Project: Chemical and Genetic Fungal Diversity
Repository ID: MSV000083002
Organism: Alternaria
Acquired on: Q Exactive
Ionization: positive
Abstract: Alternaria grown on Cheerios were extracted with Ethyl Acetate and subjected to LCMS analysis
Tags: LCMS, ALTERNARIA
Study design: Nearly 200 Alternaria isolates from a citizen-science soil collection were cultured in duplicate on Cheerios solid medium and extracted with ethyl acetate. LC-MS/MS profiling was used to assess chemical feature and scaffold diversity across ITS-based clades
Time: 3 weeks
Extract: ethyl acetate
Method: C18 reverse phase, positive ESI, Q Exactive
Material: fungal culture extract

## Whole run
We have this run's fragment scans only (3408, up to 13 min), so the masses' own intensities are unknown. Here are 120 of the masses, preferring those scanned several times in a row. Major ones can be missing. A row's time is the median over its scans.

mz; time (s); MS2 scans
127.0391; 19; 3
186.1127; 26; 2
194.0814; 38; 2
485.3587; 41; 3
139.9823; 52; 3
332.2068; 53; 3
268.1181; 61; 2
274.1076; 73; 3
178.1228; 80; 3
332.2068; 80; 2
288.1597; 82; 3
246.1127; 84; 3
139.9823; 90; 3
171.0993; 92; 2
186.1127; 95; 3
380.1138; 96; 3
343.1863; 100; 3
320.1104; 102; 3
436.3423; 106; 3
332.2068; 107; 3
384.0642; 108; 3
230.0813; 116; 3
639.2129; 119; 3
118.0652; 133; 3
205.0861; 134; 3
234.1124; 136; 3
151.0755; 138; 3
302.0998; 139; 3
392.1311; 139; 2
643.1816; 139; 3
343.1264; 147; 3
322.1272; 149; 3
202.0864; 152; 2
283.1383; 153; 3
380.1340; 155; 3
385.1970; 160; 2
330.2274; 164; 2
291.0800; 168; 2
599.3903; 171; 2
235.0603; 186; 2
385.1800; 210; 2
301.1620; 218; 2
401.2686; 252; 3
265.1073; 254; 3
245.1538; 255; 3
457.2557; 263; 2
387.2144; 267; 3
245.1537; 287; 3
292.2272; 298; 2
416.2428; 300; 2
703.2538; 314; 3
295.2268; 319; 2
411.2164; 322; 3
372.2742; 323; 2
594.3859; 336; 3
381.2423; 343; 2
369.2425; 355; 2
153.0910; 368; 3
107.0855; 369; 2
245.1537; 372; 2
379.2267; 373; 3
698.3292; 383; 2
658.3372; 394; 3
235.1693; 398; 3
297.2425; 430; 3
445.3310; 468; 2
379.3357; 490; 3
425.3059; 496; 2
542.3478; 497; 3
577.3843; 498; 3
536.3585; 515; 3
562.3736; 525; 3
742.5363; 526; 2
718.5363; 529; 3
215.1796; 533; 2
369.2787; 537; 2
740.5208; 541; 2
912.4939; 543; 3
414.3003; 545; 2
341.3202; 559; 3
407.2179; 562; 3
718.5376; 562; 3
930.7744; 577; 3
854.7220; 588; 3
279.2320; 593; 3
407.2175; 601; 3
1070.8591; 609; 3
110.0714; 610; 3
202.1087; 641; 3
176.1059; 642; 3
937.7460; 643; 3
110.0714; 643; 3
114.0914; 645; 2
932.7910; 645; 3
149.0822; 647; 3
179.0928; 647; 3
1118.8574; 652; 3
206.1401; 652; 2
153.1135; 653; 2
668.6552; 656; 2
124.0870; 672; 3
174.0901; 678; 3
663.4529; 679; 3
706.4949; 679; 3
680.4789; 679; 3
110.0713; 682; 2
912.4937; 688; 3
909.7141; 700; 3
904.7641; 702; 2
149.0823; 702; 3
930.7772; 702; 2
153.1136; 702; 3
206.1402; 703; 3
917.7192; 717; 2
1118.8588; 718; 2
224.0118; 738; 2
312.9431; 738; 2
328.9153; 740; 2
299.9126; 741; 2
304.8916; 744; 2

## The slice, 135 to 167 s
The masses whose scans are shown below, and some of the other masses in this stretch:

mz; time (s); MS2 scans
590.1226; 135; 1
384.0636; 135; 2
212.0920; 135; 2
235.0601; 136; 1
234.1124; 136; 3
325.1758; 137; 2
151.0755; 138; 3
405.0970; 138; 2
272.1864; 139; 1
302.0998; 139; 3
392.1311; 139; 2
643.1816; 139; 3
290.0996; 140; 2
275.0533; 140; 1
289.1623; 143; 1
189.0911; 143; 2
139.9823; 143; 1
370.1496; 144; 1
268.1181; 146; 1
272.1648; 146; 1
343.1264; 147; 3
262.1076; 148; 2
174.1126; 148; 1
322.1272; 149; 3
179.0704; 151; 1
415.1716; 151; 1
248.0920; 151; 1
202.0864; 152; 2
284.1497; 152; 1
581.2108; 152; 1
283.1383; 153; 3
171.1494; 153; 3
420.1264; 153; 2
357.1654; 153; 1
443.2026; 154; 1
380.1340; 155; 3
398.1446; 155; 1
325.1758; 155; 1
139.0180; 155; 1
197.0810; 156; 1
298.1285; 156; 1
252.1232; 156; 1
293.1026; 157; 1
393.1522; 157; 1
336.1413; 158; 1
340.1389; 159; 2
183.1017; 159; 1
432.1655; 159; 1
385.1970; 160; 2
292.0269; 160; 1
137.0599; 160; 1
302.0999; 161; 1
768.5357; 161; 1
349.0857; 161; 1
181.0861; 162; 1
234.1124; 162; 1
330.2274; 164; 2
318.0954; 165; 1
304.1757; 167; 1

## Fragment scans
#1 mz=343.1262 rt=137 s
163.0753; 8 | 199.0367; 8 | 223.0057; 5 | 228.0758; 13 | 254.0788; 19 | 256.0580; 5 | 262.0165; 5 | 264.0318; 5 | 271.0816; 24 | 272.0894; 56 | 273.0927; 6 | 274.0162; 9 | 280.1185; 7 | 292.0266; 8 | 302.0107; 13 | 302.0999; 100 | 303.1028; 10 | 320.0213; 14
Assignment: Composition C16H20N2NaO5+; not identified further. Another ion of the same compound would help confirm this. Estimated probability 0.93.
Peak formulas, by exact mass:
302.0999: C14H17NNaO5+ loss of C2H3N
280.1185: C14H18NO5+ loss of C2H2NNa
272.0894: C13H15NNaO4+ loss of C3H5NO
271.0816: C13H14NNaO4+•
256.0580: C12H11NNaO4+ loss of C4H9NO
254.0788: C13H13NNaO3+ loss of C3H7NO2
228.0758: C12H13NaO3+•
199.0367: C10H8NaO3+ loss of C6H12N2O2
163.0753: C10H11O2+ loss of C6H9N2NaO3

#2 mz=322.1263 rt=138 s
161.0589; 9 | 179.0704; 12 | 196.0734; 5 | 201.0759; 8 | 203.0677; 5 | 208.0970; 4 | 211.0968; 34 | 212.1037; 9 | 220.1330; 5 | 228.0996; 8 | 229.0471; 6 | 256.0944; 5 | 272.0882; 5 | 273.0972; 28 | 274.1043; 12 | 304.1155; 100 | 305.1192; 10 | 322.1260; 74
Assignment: Ion C14H21NNaO6+, likely [M+Na]+ of C14H21NO6; structure open. Estimated probability 0.77.
Peak formulas, by exact mass:
322.1260: precursor
304.1155: C14H19NNaO5+ loss of H2O
274.1043: C13H17NNaO4+ loss of CH4O2
228.0996: C12H15NNaO2+ loss of C2H6O4
220.1330: C13H18NO2+ loss of CH3NaO4
212.1037: C12H15NNaO+ loss of C2H6O5
211.0968: C11H15O4+ loss of C3H6NNaO2
208.0970: C11H14NO3+ loss of C3H7NaO3
203.0677: C10H12NaO3+ loss of C4H9NO3
201.0759: C9H13O5+ loss of C5H8NNaO
179.0704: C10H11O3+ loss of C4H10NNaO3
161.0589: C10H9O2+

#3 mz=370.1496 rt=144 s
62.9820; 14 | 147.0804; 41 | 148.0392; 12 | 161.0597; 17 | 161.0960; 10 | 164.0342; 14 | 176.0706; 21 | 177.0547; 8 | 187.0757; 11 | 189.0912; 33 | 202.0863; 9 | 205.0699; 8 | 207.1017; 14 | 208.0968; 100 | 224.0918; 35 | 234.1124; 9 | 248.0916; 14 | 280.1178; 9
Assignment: Best ion formula, uncertain: C17H24NO8+. Estimated probability 0.78.
Peak formulas, by exact mass:
280.1178: C14H18NO5+ loss of C3H6O3
248.0916: C13H14NO4+ loss of C4H10O4
234.1124: C13H16NO3+ loss of C4H8O5
224.0918: C11H14NO4+ loss of C6H10O4
208.0968: C11H14NO3+ loss of C6H10O5
207.1017: C12H15O3+ loss of C5H9NO5
205.0699: C8H13O6+ loss of C9H11NO2
202.0863: C12H12NO2+ loss of C5H12O6
189.0912: C12H13O2+ loss of C5H11NO6
187.0757: C12H11O2+ loss of C5H13NO6
177.0547: C10H9O3+ loss of C7H15NO5
176.0706: C10H10NO2+ loss of C7H14O6
164.0342: C8H6NO3+
161.0960: C11H13O+
161.0597: C10H9O2+
148.0392: C8H6NO2+
147.0804: C10H11O+

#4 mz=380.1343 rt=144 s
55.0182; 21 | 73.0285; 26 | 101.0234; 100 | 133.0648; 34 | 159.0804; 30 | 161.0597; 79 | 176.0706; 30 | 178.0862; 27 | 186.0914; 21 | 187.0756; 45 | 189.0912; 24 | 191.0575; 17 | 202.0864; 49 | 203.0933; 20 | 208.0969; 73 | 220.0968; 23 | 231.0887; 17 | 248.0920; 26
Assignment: Composition C18H22NO8+; not identified further. Estimated probability 0.98.
Peak formulas, by exact mass:
248.0920: C13H14NO4+ loss of C5H8O4
231.0887: C13H13NO3+•
220.0968: C12H14NO3+ loss of C6H8O5
208.0969: C11H14NO3+ loss of C7H8O5
203.0933: C12H13NO2+•
202.0864: C12H12NO2+ loss of C6H10O6
191.0575: C10H9NO3+•
189.0912: C12H13O2+ loss of C6H9NO6
187.0756: C12H11O2+ loss of C6H11NO6
186.0914: C12H12NO+ loss of C6H10O7
178.0862: C10H12NO2+
176.0706: C10H10NO2+
161.0597: C10H9O2+
159.0804: C11H11O+
133.0648: C9H9O+
101.0234: C4H5O3+
73.0285: C3H5O2+
55.0182: C3H3O+

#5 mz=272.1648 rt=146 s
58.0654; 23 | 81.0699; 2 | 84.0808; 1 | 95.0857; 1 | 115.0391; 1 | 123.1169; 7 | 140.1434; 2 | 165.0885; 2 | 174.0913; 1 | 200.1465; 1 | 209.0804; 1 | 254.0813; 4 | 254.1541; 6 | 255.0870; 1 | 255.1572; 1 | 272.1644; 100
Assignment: Ion C17H22NO2+, likely [M+H]+ of C17H21NO2; structure open. Estimated probability 0.74.
Peak formulas, by exact mass:
272.1644: precursor
254.1541: C17H20NO+ loss of H2O
140.1434: C9H18N+ loss of C8H4O2
123.1169: C9H15+ loss of C8H7NO2
95.0857: C7H11+ loss of C10H11NO2
84.0808: C5H10N+ loss of C12H12O2
81.0699: C6H9+ loss of C11H13NO2
58.0654: C3H8N+

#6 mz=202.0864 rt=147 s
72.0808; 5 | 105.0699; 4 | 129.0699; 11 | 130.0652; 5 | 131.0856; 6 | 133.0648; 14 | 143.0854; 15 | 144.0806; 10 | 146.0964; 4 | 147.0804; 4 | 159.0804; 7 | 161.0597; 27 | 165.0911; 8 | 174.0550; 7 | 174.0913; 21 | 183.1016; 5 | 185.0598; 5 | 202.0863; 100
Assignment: Composition C12H12NO2+; not identified further. Estimated probability 0.97.
Peak formulas, by exact mass:
202.0863: precursor
185.0598: C12H9O2+ loss of NH3
174.0913: C11H12NO+ loss of CO
174.0550: C10H8NO2+ loss of C2H4
161.0597: C10H9O2+ loss of C2H3N
159.0804: C11H11O+ loss of HNCO
147.0804: C10H11O+ loss of C2HNO
146.0964: C10H12N+ loss of C2O2
144.0806: C10H10N+ loss of C2H2O2
143.0854: C11H11+ loss of CHNO2
133.0648: C9H9O+ loss of C3H3NO
131.0856: C10H11+ loss of C2HNO2
130.0652: C9H8N+ loss of C3H4O2
129.0699: C10H9+ loss of C2H3NO2
105.0699: C8H9+ loss of C4H3NO2

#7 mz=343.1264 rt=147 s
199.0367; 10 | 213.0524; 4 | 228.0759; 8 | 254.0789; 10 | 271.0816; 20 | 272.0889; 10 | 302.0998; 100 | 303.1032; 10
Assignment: Composition C16H20N2NaO5+; not identified further. Another ion of the same compound would help confirm this. Estimated probability 0.95.
Peak formulas, by exact mass:
302.0998: C14H17NNaO5+ loss of C2H3N
272.0889: C13H15NNaO4+ loss of C3H5NO
271.0816: C13H14NNaO4+•
254.0789: C13H13NNaO3+ loss of C3H7NO2
213.0524: C11H10NaO3+ loss of C5H10N2O2
199.0367: C10H8NaO3+ loss of C6H12N2O2

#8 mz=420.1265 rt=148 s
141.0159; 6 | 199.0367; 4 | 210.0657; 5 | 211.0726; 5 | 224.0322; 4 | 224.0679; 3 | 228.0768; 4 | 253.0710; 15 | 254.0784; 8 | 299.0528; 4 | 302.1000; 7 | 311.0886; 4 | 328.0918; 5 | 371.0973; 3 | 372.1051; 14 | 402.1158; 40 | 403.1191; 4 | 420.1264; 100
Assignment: Formula only (level 4): C18H23NO9, [M+Na]+.
Peak formulas, by exact mass:
420.1264: precursor
402.1158: C18H21NNaO8+ loss of H2O
372.1051: C17H19NNaO7+ loss of CH4O2
328.0918: C16H17NaO6+•
311.0886: C16H16NaO5+ loss of C2H7NO4
302.1000: C14H17NNaO5+ loss of C4H6O4
299.0528: C14H12NaO6+ loss of C4H11NO3
254.0784: C13H13NNaO3+ loss of C5H10O6
253.0710: C12H13O6+ loss of C6H10NNaO3
224.0679: C12H11NNaO2+ loss of C6H12O7
224.0322: C11H7NNaO3+ loss of C7H16O6
211.0726: C12H12NaO2+
210.0657: C12H11NaO2+•
199.0367: C10H8NaO3+
141.0159: C4H6NaO4+

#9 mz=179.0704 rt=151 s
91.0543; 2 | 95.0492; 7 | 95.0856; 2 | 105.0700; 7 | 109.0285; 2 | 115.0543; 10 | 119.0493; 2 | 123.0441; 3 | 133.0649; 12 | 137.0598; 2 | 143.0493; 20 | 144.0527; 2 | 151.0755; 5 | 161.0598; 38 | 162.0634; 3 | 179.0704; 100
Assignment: Composition C10H11O3+; not identified further. Estimated probability 1.00.
Peak formulas, by exact mass:
179.0704: precursor
161.0598: C10H9O2+ loss of H2O
151.0755: C9H11O2+ loss of CO
143.0493: C10H7O+ loss of 2 H2O
137.0598: C8H9O2+ loss of C2H2O
133.0649: C9H9O+ loss of CH2O2
123.0441: C7H7O2+ loss of C3H4O
119.0493: C8H7O+ loss of C2H4O2
115.0543: C9H7+ loss of CH2O2 + H2O
105.0700: C8H9+ loss of C2H2O3
95.0856: C7H11+ loss of C3O3
95.0492: C6H7O+ loss of C4H4O2

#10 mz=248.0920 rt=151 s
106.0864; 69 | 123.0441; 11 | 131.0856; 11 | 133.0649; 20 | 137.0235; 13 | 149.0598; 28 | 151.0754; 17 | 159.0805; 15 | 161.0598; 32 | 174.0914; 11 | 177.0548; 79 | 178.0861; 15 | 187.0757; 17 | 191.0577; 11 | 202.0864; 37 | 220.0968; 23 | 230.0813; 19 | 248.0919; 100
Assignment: Composition C13H14NO4+; not identified further. Estimated probability 0.99.
Peak formulas, by exact mass:
248.0919: precursor
230.0813: C13H12NO3+ loss of H2O
220.0968: C12H14NO3+ loss of CO
202.0864: C12H12NO2+ loss of CH2O2
191.0577: C10H9NO3+•
187.0757: C12H11O2+ loss of CH3NO2
178.0861: C10H12NO2+ loss of C3H2O2
177.0548: C10H9O3+ loss of C3H5NO
174.0914: C11H12NO+ loss of C2H2O3
161.0598: C10H9O2+ loss of C3H5NO2
159.0805: C11H11O+ loss of C2H3NO3
151.0754: C9H11O2+ loss of C4H3NO2
149.0598: C9H9O2+ loss of C4H5NO2
137.0235: C7H5O3+ loss of C6H9NO
133.0649: C9H9O+ loss of C4H5NO3
131.0856: C10H11+ loss of C3H3NO4
123.0441: C7H7O2+ loss of C6H7NO2

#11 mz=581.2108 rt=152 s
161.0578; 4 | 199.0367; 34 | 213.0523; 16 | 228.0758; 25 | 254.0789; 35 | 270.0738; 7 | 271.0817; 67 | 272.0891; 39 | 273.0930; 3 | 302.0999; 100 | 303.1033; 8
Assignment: Composition C28H34N2NaO10+; not identified further. Another ion of the same compound would help confirm this. Estimated probability 0.97.
Peak formulas, by exact mass:
302.0999: C14H17NNaO5+
272.0891: C13H15NNaO4+
271.0817: C12H15O7+
270.0738: C13H13NNaO4+
254.0789: C13H13NNaO3+
228.0758: C12H13NaO3+•
213.0523: C11H10NaO3+
199.0367: C10H8NaO3+

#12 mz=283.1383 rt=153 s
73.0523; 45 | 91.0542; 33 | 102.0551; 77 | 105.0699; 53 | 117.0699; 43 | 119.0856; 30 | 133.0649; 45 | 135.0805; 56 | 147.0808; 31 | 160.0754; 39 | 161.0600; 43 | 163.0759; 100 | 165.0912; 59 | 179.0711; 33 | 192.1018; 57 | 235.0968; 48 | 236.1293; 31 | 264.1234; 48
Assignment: Small ions: 165.0912 C10H13O2+, 102.0551 C4H8NO2+.

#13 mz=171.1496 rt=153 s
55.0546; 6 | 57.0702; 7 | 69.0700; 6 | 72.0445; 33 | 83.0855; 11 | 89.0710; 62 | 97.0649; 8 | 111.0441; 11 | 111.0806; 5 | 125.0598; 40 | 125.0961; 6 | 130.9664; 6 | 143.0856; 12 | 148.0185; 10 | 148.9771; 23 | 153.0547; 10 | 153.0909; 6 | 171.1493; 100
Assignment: Ion C9H19N2O+, likely [M+H]+ of C9H18N2O; structure open. Estimated probability 0.80.
Peak formulas, by exact mass:
171.1493: precursor
125.0961: C8H13O+ loss of CH6N2
111.0806: C7H11O+ loss of C2H8N2
97.0649: C6H9O+ loss of C3H10N2
89.0710: C3H9N2O+ loss of C6H10
83.0855: C6H11+ loss of C3H8N2O
72.0445: C3H6NO+ loss of C6H13N
69.0700: C5H9+ loss of C4H10N2O
57.0702: C4H9+ loss of C5H10N2O
55.0546: C4H7+ loss of C5H12N2O

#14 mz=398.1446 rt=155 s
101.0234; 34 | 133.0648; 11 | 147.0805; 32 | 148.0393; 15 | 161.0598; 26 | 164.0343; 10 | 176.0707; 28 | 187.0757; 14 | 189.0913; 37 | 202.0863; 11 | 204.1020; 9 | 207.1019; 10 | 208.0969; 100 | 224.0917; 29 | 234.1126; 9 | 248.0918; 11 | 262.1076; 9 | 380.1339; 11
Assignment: Comes out with scan 8, and together they fit one molecule, C18H23NO9, as [M+Na]+ there and [M+H]+ here. That would make the ion C18H24NO9+.
Peak formulas, by exact mass:
380.1339: C18H22NO8+ loss of H2O
262.1076: C14H16NO4+ loss of C4H8O5
248.0918: C13H14NO4+ loss of C5H10O5
234.1126: C13H16NO3+ loss of C5H8O6
224.0917: C11H14NO4+ loss of C7H10O5
208.0969: C11H14NO3+ loss of C7H10O6
207.1019: C12H15O3+ loss of C6H9NO6
204.1020: C12H14NO2+ loss of C6H10O7
202.0863: C12H12NO2+ loss of C6H12O7
189.0913: C12H13O2+
187.0757: C12H11O2+
176.0707: C10H10NO2+
164.0343: C8H6NO3+
161.0598: C10H9O2+
148.0393: C8H6NO2+
147.0805: C10H11O+
133.0648: C9H9O+
101.0234: C4H5O3+

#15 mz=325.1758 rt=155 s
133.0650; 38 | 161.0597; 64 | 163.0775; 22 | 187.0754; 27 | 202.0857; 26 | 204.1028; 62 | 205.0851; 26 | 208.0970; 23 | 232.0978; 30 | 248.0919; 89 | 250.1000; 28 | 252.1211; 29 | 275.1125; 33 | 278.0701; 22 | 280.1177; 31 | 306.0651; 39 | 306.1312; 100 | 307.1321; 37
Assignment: Best ion formula, uncertain: C16H25N2O5+. A better scan would help confirm this.

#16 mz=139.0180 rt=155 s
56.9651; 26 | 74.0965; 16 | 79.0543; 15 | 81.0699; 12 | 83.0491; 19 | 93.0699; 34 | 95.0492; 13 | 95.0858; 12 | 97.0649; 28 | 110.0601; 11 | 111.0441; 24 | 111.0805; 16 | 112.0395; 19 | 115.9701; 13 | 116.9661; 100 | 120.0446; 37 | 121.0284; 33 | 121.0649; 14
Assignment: No annotation.

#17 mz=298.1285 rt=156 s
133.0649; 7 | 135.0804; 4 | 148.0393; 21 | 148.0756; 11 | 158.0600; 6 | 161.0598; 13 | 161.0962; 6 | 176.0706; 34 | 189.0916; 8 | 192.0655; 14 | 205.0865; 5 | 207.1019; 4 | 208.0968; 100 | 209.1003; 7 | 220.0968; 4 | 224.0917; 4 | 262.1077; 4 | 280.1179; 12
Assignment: [M+H]+ of C14H19NO6; best candidate, uncertain: Triticone E, CCC=C1C=CC(=O)C(O)C12C(=O)N(OC)C(C)(O)C2O. Estimated probability 0.53.
Candidates for C14H19NO6 [M+H]+, with the chance of each:
Triticone E, CCC=C1C=CC(=O)C(O)C12C(=O)N(OC)C(C)(O)C2O: 0.53
not listed: 0.47
Peak formulas, by exact mass:
280.1179: C14H18NO5+ loss of H2O
208.0968: C11H14NO3+ loss of C3H6O3
207.1019: C12H15O3+ loss of C2H5NO3
205.0865: C12H13O3+ loss of C2H7NO3
192.0655: C10H10NO3+ loss of C4H10O3
189.0916: C12H13O2+ loss of C2H7NO4
176.0706: C10H10NO2+ loss of C4H10O4
161.0962: C11H13O+ loss of C3H7NO5
161.0598: C10H9O2+ loss of C4H11NO4
158.0600: C10H8NO+
148.0756: C9H10NO+ loss of C5H10O5
148.0393: C8H6NO2+ loss of C6H14O4
133.0649: C9H9O+ loss of C5H11NO5

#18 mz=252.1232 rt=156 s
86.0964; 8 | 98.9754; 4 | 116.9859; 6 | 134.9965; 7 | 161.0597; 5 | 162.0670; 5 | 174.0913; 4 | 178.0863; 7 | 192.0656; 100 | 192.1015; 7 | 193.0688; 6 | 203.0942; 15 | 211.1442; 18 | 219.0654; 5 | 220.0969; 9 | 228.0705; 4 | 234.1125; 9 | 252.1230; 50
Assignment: Best ion formula, uncertain: C13H18NO4+. Estimated probability 0.78.
Peak formulas, by exact mass:
252.1230: precursor
234.1125: C13H16NO3+ loss of H2O
220.0969: C12H14NO3+ loss of CH4O
203.0942: C12H13NO2+•
192.1015: C11H14NO2+ loss of C2H4O2
192.0656: C10H10NO3+ loss of C3H8O
178.0863: C10H12NO2+ loss of C3H6O2
174.0913: C11H12NO+ loss of C2H6O3
161.0597: C10H9O2+ loss of C3H9NO2
86.0964: C5H12N+ loss of C8H6O4

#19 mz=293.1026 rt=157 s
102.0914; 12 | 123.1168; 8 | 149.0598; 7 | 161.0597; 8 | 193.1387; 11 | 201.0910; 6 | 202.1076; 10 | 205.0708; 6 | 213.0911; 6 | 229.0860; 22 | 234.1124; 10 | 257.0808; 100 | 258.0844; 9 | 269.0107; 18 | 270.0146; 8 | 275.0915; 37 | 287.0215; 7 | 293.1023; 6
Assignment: Likely Altenuene, COc1cc(O)c2c(c1)C1=CC(O)C(O)CC1(C)OC2=O (C15H16O6, [M+H]+). Estimated probability 0.87.
Candidates for C15H16O6 [M+H]+, with the chance of each:
Altenuene, COc1cc(O)c2c(c1)C1=CC(O)C(O)CC1(C)OC2=O: 0.87
not listed: 0.13
Peak formulas, by exact mass:
293.1023: precursor
275.0915: C15H15O5+ loss of H2O
257.0808: C15H13O4+ loss of 2 H2O
229.0860: C14H13O3+ loss of CH2O2 + H2O
213.0911: C14H13O2+ loss of CH4O4
205.0708: C8H13O6+ loss of C7H4
201.0910: C13H13O2+ loss of C2H4O4
161.0597: C10H9O2+ loss of C5H8O4
149.0598: C9H9O2+ loss of C6H8O4

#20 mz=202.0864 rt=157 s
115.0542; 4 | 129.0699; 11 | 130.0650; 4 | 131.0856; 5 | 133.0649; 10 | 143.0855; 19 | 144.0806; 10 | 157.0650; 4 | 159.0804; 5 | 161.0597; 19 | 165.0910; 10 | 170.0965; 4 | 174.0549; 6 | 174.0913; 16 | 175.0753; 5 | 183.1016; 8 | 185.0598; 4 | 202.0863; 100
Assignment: Composition C12H12NO2+; not identified further. Estimated probability 0.97.
Peak formulas, by exact mass:
202.0863: precursor
185.0598: C12H9O2+ loss of NH3
175.0753: C11H11O2+ loss of HCN
174.0913: C11H12NO+ loss of CO
174.0549: C10H8NO2+ loss of C2H4
161.0597: C10H9O2+ loss of C2H3N
159.0804: C11H11O+ loss of HNCO
157.0650: C11H9O+ loss of CH3NO
144.0806: C10H10N+ loss of C2H2O2
143.0855: C11H11+ loss of CHNO2
133.0649: C9H9O+ loss of C3H3NO
131.0856: C10H11+ loss of C2HNO2
130.0650: C9H8N+ loss of C3H4O2
129.0699: C10H9+ loss of C2H3NO2
115.0542: C9H7+ loss of C3H5NO2

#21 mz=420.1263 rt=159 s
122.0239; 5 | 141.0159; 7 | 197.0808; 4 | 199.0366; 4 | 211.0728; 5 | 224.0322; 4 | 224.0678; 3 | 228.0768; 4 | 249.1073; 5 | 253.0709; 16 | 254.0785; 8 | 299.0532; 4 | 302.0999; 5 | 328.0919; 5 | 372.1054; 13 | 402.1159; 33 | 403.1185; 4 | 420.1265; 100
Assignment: Ion C18H23NNaO9+, likely [M+Na]+ of C18H23NO9; structure open. Another ion of the same compound would help confirm this. Estimated probability 0.84.
Peak formulas, by exact mass:
420.1265: precursor
402.1159: C18H21NNaO8+ loss of H2O
372.1054: C17H19NNaO7+ loss of CH4O2
328.0919: C16H17NaO6+•
302.0999: C14H17NNaO5+ loss of C4H6O4
299.0532: C14H12NaO6+ loss of C4H11NO3
254.0785: C13H13NNaO3+ loss of C5H10O6
253.0709: C12H13O6+ loss of C6H10NNaO3
224.0678: C12H11NNaO2+ loss of C6H12O7
224.0322: C11H7NNaO3+ loss of C7H16O6
211.0728: C12H12NaO2+
199.0366: C10H8NaO3+
197.0808: C10H13O4+
141.0159: C4H6NaO4+
122.0239: C6H4NO2+

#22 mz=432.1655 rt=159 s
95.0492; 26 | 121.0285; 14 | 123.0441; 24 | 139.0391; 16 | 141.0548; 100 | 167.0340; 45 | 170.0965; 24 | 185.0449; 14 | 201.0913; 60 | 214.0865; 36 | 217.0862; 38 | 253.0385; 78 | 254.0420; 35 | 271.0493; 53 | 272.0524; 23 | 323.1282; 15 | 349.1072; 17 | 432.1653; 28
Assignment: Best ion formula, uncertain: C22H26NO8+. Estimated probability 0.71.
Peak formulas, by exact mass:
432.1653: precursor
349.1072: C21H17O5+
323.1282: C20H19O4+ loss of C2H7NO4
217.0862: C13H13O3+
214.0865: C13H12NO2+
201.0913: C13H13O2+
185.0449: C8H9O5+
170.0965: C12H12N+
167.0340: C8H7O4+
141.0548: C7H9O3+
139.0391: C7H7O3+
123.0441: C7H7O2+
121.0285: C7H5O2+
95.0492: C6H7O+

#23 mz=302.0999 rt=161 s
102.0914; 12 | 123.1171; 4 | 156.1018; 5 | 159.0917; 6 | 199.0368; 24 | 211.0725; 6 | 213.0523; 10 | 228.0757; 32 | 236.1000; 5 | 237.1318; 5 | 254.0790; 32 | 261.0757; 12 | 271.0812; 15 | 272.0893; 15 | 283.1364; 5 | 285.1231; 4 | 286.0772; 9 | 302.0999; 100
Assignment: Ion C14H17NNaO5+, likely [M+Na]+ of C14H17NO5; structure open. Estimated probability 0.96.
Candidates for C14H17NO5 [M+Na]+, with the chance of each:
C=C1C(O)C2(C(=O)N1OC)C(=CCC)C=CC(=O)C2O: 0.24
CCC=C1C=CC(=O)C(O)C12C(=O)N(OC)C1(C)OC21: 0.08
C=C1C2OC3(O)CC4OC3C2(C(=O)N1OC)C4C=CC: 0.03
not listed: 0.65
Peak formulas, by exact mass:
302.0999: precursor
272.0893: C13H15NNaO4+ loss of CH2O
271.0812: C13H14NNaO4+•
261.0757: C14H13O5+
254.0790: C13H13NNaO3+ loss of CH4O2
228.0757: C12H13NaO3+•
213.0523: C11H10NaO3+ loss of C3H7NO2
211.0725: C12H12NaO2+ loss of C2H5NO3
199.0368: C10H8NaO3+ loss of C4H9NO2
156.1018: C8H14NO2+ loss of C6H3NaO3
123.1171: C9H15+ loss of C5H2NNaO5
102.0914: C5H12NO+

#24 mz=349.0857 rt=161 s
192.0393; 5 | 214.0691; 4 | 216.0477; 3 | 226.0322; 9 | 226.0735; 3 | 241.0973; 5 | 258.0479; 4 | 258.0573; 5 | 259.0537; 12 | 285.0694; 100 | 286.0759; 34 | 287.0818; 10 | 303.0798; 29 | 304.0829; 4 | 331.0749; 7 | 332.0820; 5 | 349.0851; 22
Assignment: Ion C16H17N2O5S+, likely [M+H]+ of C16H16N2O5S; structure open. Estimated probability 0.93.
Peak formulas, by exact mass:
349.0851: precursor
331.0749: C16H15N2O4S+ loss of H2O
303.0798: C15H15N2O3S+ loss of CH2O2
285.0694: C15H13N2O2S+ loss of CH2O2 + H2O
259.0537: C13H11N2O2S+ loss of C3H6O3
241.0973: C14H13N2O2+ loss of C2H4O3S
226.0322: C13H8NOS+ loss of C3H9NO4

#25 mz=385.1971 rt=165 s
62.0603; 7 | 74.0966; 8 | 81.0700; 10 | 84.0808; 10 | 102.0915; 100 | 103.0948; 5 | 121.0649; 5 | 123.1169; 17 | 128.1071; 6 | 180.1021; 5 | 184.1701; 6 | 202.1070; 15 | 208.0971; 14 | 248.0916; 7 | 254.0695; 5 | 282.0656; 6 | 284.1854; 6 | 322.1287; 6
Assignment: Small ions: 128.1071 C7H14NO+, 123.1169 C9H15+, 121.0649 C8H9O+, 102.0915 C5H12NO+, 84.0808 C5H10N+, 81.0700 C6H9+, 74.0966 C4H12N+, 62.0603 C2H8NO+. Candidate ion formulas, none certain: C18H29N2O7+, score 0.41.

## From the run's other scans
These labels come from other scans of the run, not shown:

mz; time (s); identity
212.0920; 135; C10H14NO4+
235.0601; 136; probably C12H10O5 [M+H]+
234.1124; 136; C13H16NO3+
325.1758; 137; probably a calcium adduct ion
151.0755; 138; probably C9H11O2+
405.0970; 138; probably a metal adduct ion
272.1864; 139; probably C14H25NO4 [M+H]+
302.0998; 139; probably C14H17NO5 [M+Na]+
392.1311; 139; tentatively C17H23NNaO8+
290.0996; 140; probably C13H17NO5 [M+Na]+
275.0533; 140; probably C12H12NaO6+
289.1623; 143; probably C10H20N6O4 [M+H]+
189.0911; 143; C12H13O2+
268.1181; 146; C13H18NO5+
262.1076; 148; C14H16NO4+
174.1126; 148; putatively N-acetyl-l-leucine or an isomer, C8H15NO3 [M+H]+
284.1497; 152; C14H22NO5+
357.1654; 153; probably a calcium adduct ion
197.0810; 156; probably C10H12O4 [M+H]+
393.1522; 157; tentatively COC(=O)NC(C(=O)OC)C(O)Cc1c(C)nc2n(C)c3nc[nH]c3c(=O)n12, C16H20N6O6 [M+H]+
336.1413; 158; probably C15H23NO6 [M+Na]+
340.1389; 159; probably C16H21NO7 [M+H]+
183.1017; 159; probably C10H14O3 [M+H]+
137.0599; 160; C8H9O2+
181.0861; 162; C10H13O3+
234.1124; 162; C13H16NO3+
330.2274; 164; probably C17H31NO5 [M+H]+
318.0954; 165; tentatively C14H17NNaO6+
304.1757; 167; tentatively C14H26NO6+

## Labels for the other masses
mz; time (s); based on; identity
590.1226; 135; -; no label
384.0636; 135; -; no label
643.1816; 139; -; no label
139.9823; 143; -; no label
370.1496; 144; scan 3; tentatively C17H24NO8+
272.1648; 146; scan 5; probably C17H21NO2 [M+H]+
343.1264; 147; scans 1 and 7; probably C16H20N2NaO5+
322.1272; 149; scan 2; probably C14H21NO6 [M+Na]+
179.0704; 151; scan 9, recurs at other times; C10H11O3+ (perhaps background, or a peak's tail)
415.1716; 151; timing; probably [M+NH4]+ of the molecule that gives 420.1264 (C18H23NO9)
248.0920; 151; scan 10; C13H14NO4+
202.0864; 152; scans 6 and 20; C12H12NO2+
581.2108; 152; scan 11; probably C28H34N2NaO10+
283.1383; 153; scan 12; no label
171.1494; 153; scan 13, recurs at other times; probably C9H18N2O [M+H]+ (perhaps background, or a peak's tail)
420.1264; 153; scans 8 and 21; probably C18H23NO9 [M+Na]+
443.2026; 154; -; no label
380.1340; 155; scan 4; C18H22NO8+
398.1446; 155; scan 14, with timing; probably [M+H]+ of the molecule that gives 420.1264 (C18H23NO9)
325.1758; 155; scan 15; tentatively C16H25N2O5+
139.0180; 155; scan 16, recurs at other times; no label (perhaps background, or a peak's tail)
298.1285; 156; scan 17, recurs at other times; tentatively Triticone E, C14H19NO6 [M+H]+ (perhaps background, or a peak's tail)
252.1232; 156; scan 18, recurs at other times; tentatively C13H18NO4+ (perhaps background, or a peak's tail)
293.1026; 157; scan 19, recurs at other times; likely Altenuene, C15H16O6 [M+H]+ (perhaps background, or a peak's tail)
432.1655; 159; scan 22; tentatively C22H26NO8+
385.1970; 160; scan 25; no label
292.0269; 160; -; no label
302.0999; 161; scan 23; probably C14H17NO5 [M+Na]+
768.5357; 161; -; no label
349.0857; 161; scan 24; probably C16H16N2O5S [M+H]+

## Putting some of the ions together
- At 153 s, 3 masses probably come from one molecule, C18H23NO9: 420.1264 [M+Na]+, 398.1446 [M+H]+ and 415.1716 [M+NH4]+.